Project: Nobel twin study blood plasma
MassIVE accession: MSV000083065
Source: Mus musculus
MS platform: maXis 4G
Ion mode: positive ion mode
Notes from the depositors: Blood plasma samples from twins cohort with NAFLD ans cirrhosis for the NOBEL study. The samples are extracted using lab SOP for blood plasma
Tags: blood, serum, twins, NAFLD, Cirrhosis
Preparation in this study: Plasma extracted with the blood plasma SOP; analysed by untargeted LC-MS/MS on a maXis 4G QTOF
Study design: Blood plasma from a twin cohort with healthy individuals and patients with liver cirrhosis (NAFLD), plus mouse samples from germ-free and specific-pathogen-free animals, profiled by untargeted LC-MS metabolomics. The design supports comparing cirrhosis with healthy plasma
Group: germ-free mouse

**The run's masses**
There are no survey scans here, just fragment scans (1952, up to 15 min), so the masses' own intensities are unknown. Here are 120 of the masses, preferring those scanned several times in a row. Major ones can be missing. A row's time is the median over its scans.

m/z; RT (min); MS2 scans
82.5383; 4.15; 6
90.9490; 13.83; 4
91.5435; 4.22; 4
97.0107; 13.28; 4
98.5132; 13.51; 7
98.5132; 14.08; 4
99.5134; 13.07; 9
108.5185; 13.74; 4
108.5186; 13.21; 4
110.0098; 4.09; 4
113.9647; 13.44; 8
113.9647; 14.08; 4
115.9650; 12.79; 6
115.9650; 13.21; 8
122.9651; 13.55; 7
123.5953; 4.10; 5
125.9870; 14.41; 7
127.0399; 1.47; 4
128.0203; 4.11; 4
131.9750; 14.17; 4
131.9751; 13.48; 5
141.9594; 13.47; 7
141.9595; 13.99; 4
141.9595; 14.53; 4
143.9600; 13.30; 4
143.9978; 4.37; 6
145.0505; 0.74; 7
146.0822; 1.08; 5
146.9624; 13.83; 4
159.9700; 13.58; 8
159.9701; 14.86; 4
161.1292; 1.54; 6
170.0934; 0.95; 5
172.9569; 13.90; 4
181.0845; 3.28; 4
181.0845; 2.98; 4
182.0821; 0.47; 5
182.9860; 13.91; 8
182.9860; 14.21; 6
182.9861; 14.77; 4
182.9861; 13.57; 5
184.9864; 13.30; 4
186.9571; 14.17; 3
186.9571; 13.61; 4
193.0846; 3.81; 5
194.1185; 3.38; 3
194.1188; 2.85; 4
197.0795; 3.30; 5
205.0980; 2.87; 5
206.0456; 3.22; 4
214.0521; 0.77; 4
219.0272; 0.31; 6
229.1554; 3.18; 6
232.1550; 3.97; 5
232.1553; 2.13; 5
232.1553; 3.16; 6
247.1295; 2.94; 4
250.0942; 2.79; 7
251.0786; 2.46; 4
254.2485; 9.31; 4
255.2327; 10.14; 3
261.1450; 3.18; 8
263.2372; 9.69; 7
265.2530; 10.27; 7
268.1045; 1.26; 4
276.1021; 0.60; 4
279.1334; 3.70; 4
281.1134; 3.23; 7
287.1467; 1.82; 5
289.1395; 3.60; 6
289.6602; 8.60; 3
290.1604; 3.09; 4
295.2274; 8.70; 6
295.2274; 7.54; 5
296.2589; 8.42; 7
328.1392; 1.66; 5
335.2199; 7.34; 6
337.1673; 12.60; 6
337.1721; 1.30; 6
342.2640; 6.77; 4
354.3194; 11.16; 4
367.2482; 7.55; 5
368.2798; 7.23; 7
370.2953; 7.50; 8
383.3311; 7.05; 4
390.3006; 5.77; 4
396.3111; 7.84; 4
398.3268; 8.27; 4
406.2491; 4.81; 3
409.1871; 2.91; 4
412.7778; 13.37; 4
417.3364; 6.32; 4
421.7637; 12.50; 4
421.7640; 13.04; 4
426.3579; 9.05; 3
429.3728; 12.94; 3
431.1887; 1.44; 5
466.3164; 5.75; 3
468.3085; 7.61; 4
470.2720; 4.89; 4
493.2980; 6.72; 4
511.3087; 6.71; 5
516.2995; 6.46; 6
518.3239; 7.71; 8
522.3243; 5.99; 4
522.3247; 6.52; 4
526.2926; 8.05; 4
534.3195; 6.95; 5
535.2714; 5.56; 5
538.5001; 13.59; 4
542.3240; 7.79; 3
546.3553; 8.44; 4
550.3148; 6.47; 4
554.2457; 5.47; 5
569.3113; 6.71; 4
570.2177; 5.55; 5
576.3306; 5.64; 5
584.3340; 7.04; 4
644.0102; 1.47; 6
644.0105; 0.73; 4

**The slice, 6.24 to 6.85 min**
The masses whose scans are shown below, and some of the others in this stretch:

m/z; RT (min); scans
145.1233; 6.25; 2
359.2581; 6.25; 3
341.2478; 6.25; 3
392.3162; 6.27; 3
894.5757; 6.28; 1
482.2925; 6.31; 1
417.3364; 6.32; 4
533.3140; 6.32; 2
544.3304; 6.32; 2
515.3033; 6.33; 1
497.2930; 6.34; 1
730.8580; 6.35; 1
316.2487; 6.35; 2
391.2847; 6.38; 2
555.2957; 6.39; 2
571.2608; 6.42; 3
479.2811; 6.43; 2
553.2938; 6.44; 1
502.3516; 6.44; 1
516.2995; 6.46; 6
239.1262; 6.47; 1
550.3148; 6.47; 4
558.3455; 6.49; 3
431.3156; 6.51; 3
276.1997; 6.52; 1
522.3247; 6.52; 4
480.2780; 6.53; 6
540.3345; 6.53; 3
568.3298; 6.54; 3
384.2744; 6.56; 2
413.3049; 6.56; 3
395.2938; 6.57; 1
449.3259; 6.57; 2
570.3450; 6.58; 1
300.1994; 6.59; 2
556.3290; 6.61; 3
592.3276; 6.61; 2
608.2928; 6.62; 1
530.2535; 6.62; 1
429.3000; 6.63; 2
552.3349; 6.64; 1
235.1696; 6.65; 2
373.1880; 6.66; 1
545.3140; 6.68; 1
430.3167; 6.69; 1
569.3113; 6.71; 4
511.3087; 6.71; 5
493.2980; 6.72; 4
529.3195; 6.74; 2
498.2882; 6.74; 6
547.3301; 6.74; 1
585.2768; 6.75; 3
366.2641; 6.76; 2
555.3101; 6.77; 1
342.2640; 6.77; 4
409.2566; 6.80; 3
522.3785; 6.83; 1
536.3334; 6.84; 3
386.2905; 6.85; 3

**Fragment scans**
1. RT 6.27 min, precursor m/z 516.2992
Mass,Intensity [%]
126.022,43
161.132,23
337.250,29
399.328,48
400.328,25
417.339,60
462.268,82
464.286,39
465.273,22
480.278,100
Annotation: Ion C26H46NO7S+, likely [M+H]+ of C26H45NO7S; structure open.

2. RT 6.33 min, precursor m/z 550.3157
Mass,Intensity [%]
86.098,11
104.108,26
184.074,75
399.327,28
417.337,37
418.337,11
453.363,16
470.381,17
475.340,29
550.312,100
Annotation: Fragments with one fitting formula: 104.108 C5H14NO+. No formula scored well. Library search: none.

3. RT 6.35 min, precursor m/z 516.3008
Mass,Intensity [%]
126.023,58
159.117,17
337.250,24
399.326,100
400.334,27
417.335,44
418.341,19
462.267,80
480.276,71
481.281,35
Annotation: The ion is C26H46NO7S+.

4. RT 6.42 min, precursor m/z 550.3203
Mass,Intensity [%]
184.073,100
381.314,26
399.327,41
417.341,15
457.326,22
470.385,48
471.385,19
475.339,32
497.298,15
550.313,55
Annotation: No formula scored well. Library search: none.

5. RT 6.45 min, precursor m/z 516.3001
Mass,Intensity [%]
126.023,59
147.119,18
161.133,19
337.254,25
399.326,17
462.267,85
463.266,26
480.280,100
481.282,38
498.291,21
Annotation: taurohyocholic acid, CC(CCC(=O)NCCS(=O)(=O)O)C1CCC2C3C(O)C(O)C4CC(O)CCC4(C)C3CCC12C or a close isomer (C26H45NO7S, [M+H]+). Estimated probability 0.91.
Peak formulas, by exact mass: m/z 126.023 C2H8NO3S+; m/z 147.119 C11H15+; m/z 161.133 C12H17+; m/z 337.254 C24H33O+; m/z 480.280 C26H42NO5S+ loss of 2 H2O; m/z 498.291 C26H44NO6S+ loss of H2O
Candidates for C26H45NO7S [M+H]+, with the chance of each: taurohyocholic acid, CC(CCC(=O)NCCS(=O)(=O)O)C1CCC2C3C(O)C(O)C4CC(O)CCC4(C)C3CCC12C (0.37); CC(CCC(=O)NCCS(=O)(=O)O)C1CCC2C3CC(O)C4CC(O)CCC4(C)C3CC(O)C12C (0.07); CC(CCC(=O)NCCS(=O)(=O)O)C1CCC2C3(O)CCC4CC(O)CCC4(C)C3CC(O)C12C (0.05); not listed (0.51)

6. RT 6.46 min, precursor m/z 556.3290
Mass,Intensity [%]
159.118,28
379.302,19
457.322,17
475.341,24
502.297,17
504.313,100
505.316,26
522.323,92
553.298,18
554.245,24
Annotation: Ion formula probably C29H50NO7S+. A better scan would help confirm this.

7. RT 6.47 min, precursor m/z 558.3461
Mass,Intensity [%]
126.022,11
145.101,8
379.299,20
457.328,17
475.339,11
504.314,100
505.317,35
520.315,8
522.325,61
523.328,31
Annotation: Ion formula probably C29H52NO7S+. A better scan would help confirm this.

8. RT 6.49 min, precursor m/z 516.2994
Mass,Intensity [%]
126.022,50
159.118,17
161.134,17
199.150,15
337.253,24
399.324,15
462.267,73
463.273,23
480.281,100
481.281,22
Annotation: taurohyocholic acid, CC(CCC(=O)NCCS(=O)(=O)O)C1CCC2C3C(O)C(O)C4CC(O)CCC4(C)C3CCC12C or a close isomer (C26H45NO7S, [M+H]+). Estimated probability 0.91. Class: Steroids and steroid derivatives.
Peak formulas, by exact mass: m/z 126.022 C2H8NO3S+; m/z 159.118 C12H15+; m/z 161.134 C12H17+; m/z 199.150 C15H19+; m/z 480.281 C26H42NO5S+ loss of 2 H2O
Candidates for C26H45NO7S [M+H]+, with the chance of each: taurohyocholic acid, CC(CCC(=O)NCCS(=O)(=O)O)C1CCC2C3C(O)C(O)C4CC(O)CCC4(C)C3CCC12C (0.36); CC(CCC(=O)NCCS(=O)(=O)O)C1CCC2C3CC(O)C4CC(O)CCC4(C)C3CC(O)C12C (0.07); CC(CCC(=O)NCCS(=O)(=O)O)C1CCC2C3(O)CCC4CC(O)CCC4(C)C3CC(O)C12C (0.05); not listed (0.52)

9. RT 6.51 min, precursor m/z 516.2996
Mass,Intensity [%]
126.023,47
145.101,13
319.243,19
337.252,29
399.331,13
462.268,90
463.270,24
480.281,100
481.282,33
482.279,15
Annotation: taurohyocholic acid, CC(CCC(=O)NCCS(=O)(=O)O)C1CCC2C3C(O)C(O)C4CC(O)CCC4(C)C3CCC12C or a close isomer (C26H45NO7S, [M+H]+). Estimated probability 0.92. Class: Steroids and steroid derivatives.
Peak formulas, by exact mass: m/z 126.023 C2H8NO3S+; m/z 319.243 C24H31+; m/z 480.281 C26H42NO5S+ loss of 2 H2O
Candidates for C26H45NO7S [M+H]+, with the chance of each: taurohyocholic acid, CC(CCC(=O)NCCS(=O)(=O)O)C1CCC2C3C(O)C(O)C4CC(O)CCC4(C)C3CCC12C (0.37); CC(CCC(=O)NCCS(=O)(=O)O)C1CCC2C3CC(O)C4CC(O)CCC4(C)C3CC(O)C12C (0.07); CC(CCC(=O)NCCS(=O)(=O)O)C1CCC2C3(O)CCC4CC(O)CCC4(C)C3CC(O)C12C (0.05); not listed (0.51)

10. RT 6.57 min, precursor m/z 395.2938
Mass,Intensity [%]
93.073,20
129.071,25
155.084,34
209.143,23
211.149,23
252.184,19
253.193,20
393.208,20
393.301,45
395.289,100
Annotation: Fragments with one fitting formula: 129.071 C10H9+. No formula scored well. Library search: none.

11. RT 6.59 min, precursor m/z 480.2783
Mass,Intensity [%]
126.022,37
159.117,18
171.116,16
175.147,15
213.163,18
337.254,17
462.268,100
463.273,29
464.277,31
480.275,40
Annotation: The ion is C26H42NO5S+. Estimated probability 1.00.
Peak formulas, by exact mass: m/z 126.022 C2H8NO3S+; m/z 159.117 C12H15+; m/z 337.254 C24H33O+; m/z 462.268 C26H40NO4S+ loss of H2O

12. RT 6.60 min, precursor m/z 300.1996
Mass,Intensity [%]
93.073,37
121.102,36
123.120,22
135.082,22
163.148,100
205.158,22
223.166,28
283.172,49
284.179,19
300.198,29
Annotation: The ion is C16H30NO2S+. A better scan would help confirm this.

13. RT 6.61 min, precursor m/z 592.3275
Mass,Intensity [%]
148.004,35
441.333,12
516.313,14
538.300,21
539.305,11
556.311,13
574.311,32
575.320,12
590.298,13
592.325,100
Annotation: Losses from the precursor: 2 H2O to 556.311, 3 H2O to 538.300. No formula scored well. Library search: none.

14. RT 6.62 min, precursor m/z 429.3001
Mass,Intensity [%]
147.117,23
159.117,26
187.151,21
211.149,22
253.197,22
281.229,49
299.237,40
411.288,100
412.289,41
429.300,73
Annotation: No formula scored well. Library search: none.

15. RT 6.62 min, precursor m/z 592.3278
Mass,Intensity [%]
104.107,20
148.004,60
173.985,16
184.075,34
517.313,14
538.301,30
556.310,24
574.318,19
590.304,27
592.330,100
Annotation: Losses from the precursor: 2 H2O to 556.310, 3 H2O to 538.301. Fragments with one fitting formula: 104.107 C5H14NO+. Candidate ion formulas, none certain: C30H51NNaO7S+, score 0.21. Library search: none.

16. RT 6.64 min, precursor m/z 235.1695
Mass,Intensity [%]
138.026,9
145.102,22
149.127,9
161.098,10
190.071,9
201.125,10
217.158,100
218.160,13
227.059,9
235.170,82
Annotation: Ion formula probably C15H23O2+.

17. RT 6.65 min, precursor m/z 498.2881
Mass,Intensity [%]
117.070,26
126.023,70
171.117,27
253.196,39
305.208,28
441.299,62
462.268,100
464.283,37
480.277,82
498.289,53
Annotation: The ion is C26H44NO6S+.

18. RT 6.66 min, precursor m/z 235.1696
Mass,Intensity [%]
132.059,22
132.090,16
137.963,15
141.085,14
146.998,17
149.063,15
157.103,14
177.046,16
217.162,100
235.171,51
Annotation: Ion formula probably C15H23O2+. A better scan would help confirm this.

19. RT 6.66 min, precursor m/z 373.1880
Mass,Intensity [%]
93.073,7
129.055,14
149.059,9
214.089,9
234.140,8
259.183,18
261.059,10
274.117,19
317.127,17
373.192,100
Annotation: Losses from the precursor: C4H8 to 317.127. No formula scored well. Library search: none.

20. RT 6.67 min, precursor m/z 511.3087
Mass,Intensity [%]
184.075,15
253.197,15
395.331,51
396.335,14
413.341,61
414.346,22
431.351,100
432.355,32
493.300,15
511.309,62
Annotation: Losses from the precursor: H2O to 493.300. No formula scored well. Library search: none.

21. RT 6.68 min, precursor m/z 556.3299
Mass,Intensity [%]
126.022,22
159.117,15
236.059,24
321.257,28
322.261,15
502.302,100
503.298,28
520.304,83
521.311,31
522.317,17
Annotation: Ion formula probably C29H50NO7S+. A better scan would help confirm this.

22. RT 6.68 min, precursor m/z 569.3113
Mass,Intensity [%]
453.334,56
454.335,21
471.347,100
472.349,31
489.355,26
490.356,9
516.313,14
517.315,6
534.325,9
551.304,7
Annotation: Ion C28H50NaO8S+, likely [M+Na]+ of C28H50O8S; structure open.

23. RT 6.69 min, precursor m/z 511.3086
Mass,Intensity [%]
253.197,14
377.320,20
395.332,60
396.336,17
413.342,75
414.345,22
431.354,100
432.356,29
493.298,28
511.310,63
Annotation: The ion is C28H47O6S+. Another ion of the same compound would help confirm this.

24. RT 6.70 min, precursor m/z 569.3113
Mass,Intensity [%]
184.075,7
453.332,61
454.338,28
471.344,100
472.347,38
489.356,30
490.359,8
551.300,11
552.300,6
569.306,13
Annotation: Ion C28H50NaO8S+, likely [M+Na]+ of C28H50O8S; structure open.

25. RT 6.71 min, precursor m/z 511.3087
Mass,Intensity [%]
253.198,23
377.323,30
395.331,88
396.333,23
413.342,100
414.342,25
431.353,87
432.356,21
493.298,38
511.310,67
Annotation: The ion is C28H47O6S+. Another ion of the same compound would help confirm this. Estimated probability 0.92.
Peak formulas, by exact mass: m/z 253.198 C19H25+; m/z 413.342 C28H45O2+ loss of H2O4S; m/z 431.353 C28H47O3+ loss of SO3; m/z 511.310 precursor

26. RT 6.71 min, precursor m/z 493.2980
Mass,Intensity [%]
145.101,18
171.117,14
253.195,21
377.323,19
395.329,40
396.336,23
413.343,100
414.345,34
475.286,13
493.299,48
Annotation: Ion formula probably C28H45O5S+. A better scan would help confirm this.

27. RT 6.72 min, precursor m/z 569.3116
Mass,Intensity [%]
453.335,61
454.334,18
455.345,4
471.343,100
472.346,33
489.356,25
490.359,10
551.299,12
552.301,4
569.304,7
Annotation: Ion C28H50NaO8S+, likely [M+Na]+ of C28H50O8S; structure open.

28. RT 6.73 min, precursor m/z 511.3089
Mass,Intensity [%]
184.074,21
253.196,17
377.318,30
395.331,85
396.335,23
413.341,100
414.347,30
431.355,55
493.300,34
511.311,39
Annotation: The ion is C28H47O6S+. Another ion of the same compound would help confirm this.

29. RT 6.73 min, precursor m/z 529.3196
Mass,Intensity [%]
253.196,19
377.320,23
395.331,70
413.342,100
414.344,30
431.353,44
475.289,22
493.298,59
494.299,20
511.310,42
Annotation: The ion is C28H49O7S+.

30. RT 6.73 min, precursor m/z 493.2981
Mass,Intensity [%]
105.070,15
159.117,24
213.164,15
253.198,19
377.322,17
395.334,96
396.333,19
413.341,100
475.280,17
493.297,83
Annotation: Fragments with one fitting formula: 159.117 C12H15+, 105.070 C8H9+. No formula scored well. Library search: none.

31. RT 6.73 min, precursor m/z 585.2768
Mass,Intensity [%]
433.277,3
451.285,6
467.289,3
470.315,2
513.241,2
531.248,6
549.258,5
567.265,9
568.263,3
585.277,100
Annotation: Losses from the precursor: 2 H2O to 549.258, 3 H2O to 531.248. No formula scored well. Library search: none.

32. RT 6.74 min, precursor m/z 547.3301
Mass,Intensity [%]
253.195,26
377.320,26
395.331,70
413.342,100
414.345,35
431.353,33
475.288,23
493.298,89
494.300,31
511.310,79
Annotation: Elutes with scan 22, and together they fit one molecule, C28H50O8S, as [M+Na]+ there and [M+H]+ here. So this ion is probably C28H51O8S+.

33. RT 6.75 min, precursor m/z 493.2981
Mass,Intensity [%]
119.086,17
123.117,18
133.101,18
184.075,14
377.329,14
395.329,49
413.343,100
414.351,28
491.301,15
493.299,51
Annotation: Ion formula probably C28H45O5S+.

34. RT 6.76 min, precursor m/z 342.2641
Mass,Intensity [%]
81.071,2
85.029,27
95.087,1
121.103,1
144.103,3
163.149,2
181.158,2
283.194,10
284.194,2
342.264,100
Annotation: Fragments are those of a acylcarnitine. Mass fits CAR 12:1, C19H35NO4, as [M+H]+.
Peak formulas, by exact mass: m/z 81.071 C6H9+; m/z 85.029 C4H5O2+; m/z 144.103 C7H14NO2+ loss of C12H22O2; m/z 163.149 C12H19+ loss of C7H17NO4; m/z 283.194 C16H27O4+ loss of C3H9N; m/z 342.264 precursor

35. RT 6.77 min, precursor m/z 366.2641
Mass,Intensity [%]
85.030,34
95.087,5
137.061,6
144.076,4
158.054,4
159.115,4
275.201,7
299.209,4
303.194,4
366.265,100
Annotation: The ion is C21H36NO4+. Estimated probability 0.91.
Peak formulas, by exact mass: m/z 85.030 C4H5O2+; m/z 95.087 C7H11+; m/z 137.061 C8H9O2+; m/z 275.201 C18H27O2+ loss of C3H9NO2; m/z 366.265 precursor

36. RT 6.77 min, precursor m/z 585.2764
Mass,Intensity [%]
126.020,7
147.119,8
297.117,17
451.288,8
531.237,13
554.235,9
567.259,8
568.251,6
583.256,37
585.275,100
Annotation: Fragments with one fitting formula: 147.119 C11H15+, 126.020 C5H4NO3+. No formula scored well. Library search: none.

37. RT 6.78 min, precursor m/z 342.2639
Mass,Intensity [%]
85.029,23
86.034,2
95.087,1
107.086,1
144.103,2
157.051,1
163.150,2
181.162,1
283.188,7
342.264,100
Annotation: Fragments with one fitting formula: 163.150 C12H19+, 144.103 C7H14NO2+, 95.087 C7H11+, 85.029 C4H5O2+. No formula scored well. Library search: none.

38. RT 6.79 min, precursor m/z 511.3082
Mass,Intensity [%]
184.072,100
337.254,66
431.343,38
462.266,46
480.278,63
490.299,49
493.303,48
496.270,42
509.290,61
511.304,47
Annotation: No formula scored well. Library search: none.

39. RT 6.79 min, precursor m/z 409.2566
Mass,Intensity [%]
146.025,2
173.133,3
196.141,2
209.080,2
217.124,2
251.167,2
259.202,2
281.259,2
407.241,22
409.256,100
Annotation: No formula scored well. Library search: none.

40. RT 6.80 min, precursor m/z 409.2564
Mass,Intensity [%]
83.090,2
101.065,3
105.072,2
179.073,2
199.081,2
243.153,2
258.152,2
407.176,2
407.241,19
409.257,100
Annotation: Ion formula probably C21H38NaO6+.

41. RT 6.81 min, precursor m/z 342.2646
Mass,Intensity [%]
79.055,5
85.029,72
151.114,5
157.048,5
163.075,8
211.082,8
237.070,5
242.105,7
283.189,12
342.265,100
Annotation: Ion formula probably C19H36NO4+. Estimated probability 0.80. Class: Fatty Acyls.
Peak formulas, by exact mass: m/z 79.055 C6H7+; m/z 85.029 C4H5O2+; m/z 342.265 precursor

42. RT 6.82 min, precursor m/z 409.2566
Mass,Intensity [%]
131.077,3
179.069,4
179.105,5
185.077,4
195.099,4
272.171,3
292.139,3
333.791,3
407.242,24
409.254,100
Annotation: No formula scored well. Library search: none.

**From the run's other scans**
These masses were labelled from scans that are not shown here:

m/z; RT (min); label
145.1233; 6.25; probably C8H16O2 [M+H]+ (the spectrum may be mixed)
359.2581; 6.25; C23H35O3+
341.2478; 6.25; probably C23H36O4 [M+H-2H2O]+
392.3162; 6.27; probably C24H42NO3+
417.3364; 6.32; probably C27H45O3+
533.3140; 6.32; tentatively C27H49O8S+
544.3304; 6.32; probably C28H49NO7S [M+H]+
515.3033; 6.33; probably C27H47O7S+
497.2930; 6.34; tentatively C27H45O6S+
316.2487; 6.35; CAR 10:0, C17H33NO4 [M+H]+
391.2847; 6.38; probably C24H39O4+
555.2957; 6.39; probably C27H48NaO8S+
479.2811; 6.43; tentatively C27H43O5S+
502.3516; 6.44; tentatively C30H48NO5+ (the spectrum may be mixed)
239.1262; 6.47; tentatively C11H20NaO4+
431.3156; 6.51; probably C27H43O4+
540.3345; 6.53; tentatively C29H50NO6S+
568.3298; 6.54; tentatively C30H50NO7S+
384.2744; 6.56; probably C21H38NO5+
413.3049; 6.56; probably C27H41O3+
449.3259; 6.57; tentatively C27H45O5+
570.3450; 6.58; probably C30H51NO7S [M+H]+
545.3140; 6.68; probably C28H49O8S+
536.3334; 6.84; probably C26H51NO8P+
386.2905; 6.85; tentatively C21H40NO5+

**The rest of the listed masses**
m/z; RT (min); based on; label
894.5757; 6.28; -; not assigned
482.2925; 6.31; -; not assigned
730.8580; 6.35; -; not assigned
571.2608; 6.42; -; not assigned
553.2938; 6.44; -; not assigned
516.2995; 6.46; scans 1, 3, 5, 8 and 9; taurohyocholic acid or an isomer, C26H45NO7S [M+H]+
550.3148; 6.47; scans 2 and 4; not assigned
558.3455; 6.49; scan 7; tentatively C29H52NO7S+
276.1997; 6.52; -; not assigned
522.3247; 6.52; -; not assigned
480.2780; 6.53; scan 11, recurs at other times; C26H42NO5S+ (perhaps background, or a peak's tail)
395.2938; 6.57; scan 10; not assigned
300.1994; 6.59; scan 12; probably C16H30NO2S+
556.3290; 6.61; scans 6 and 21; tentatively C29H50NO7S+
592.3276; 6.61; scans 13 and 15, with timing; probably [M+Na]+ of the molecule that gives 570.3450 (C30H51NO7S)
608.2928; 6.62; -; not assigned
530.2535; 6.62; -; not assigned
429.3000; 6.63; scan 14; not assigned
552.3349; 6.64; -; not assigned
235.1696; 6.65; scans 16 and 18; tentatively C15H23O2+
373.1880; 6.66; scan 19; not assigned
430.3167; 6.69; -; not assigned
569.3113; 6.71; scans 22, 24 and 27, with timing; probably [M+Na]+ of the molecule that gives 547.3301 (C28H50O8S)
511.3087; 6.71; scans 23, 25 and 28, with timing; probably [M+H-2H2O]+ of the molecule that gives 547.3301 (C28H50O8S)
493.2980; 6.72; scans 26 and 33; tentatively C28H45O5S+
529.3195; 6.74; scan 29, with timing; probably [M+H-H2O]+ of the molecule that gives 547.3301 (C28H50O8S)
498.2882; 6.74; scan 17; probably C26H44NO6S+
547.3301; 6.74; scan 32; probably C28H50O8S [M+H]+
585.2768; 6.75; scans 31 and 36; not assigned
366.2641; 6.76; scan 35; C21H36NO4+
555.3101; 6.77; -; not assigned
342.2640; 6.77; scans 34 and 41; CAR 12:1, C19H35NO4 [M+H]+
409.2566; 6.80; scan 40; tentatively C21H38NaO6+
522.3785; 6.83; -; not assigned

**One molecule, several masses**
- At 6.58 min, 2 masses probably come from one molecule, C30H51NO7S: 570.3450 [M+H]+ and 592.3276 [M+Na]+.
- At 6.74 min, 4 masses probably come from one molecule, C28H50O8S: 547.3301 [M+H]+, 569.3113 [M+Na]+, 529.3195 [M+H-H2O]+ and 511.3087 [M+H-2H2O]+.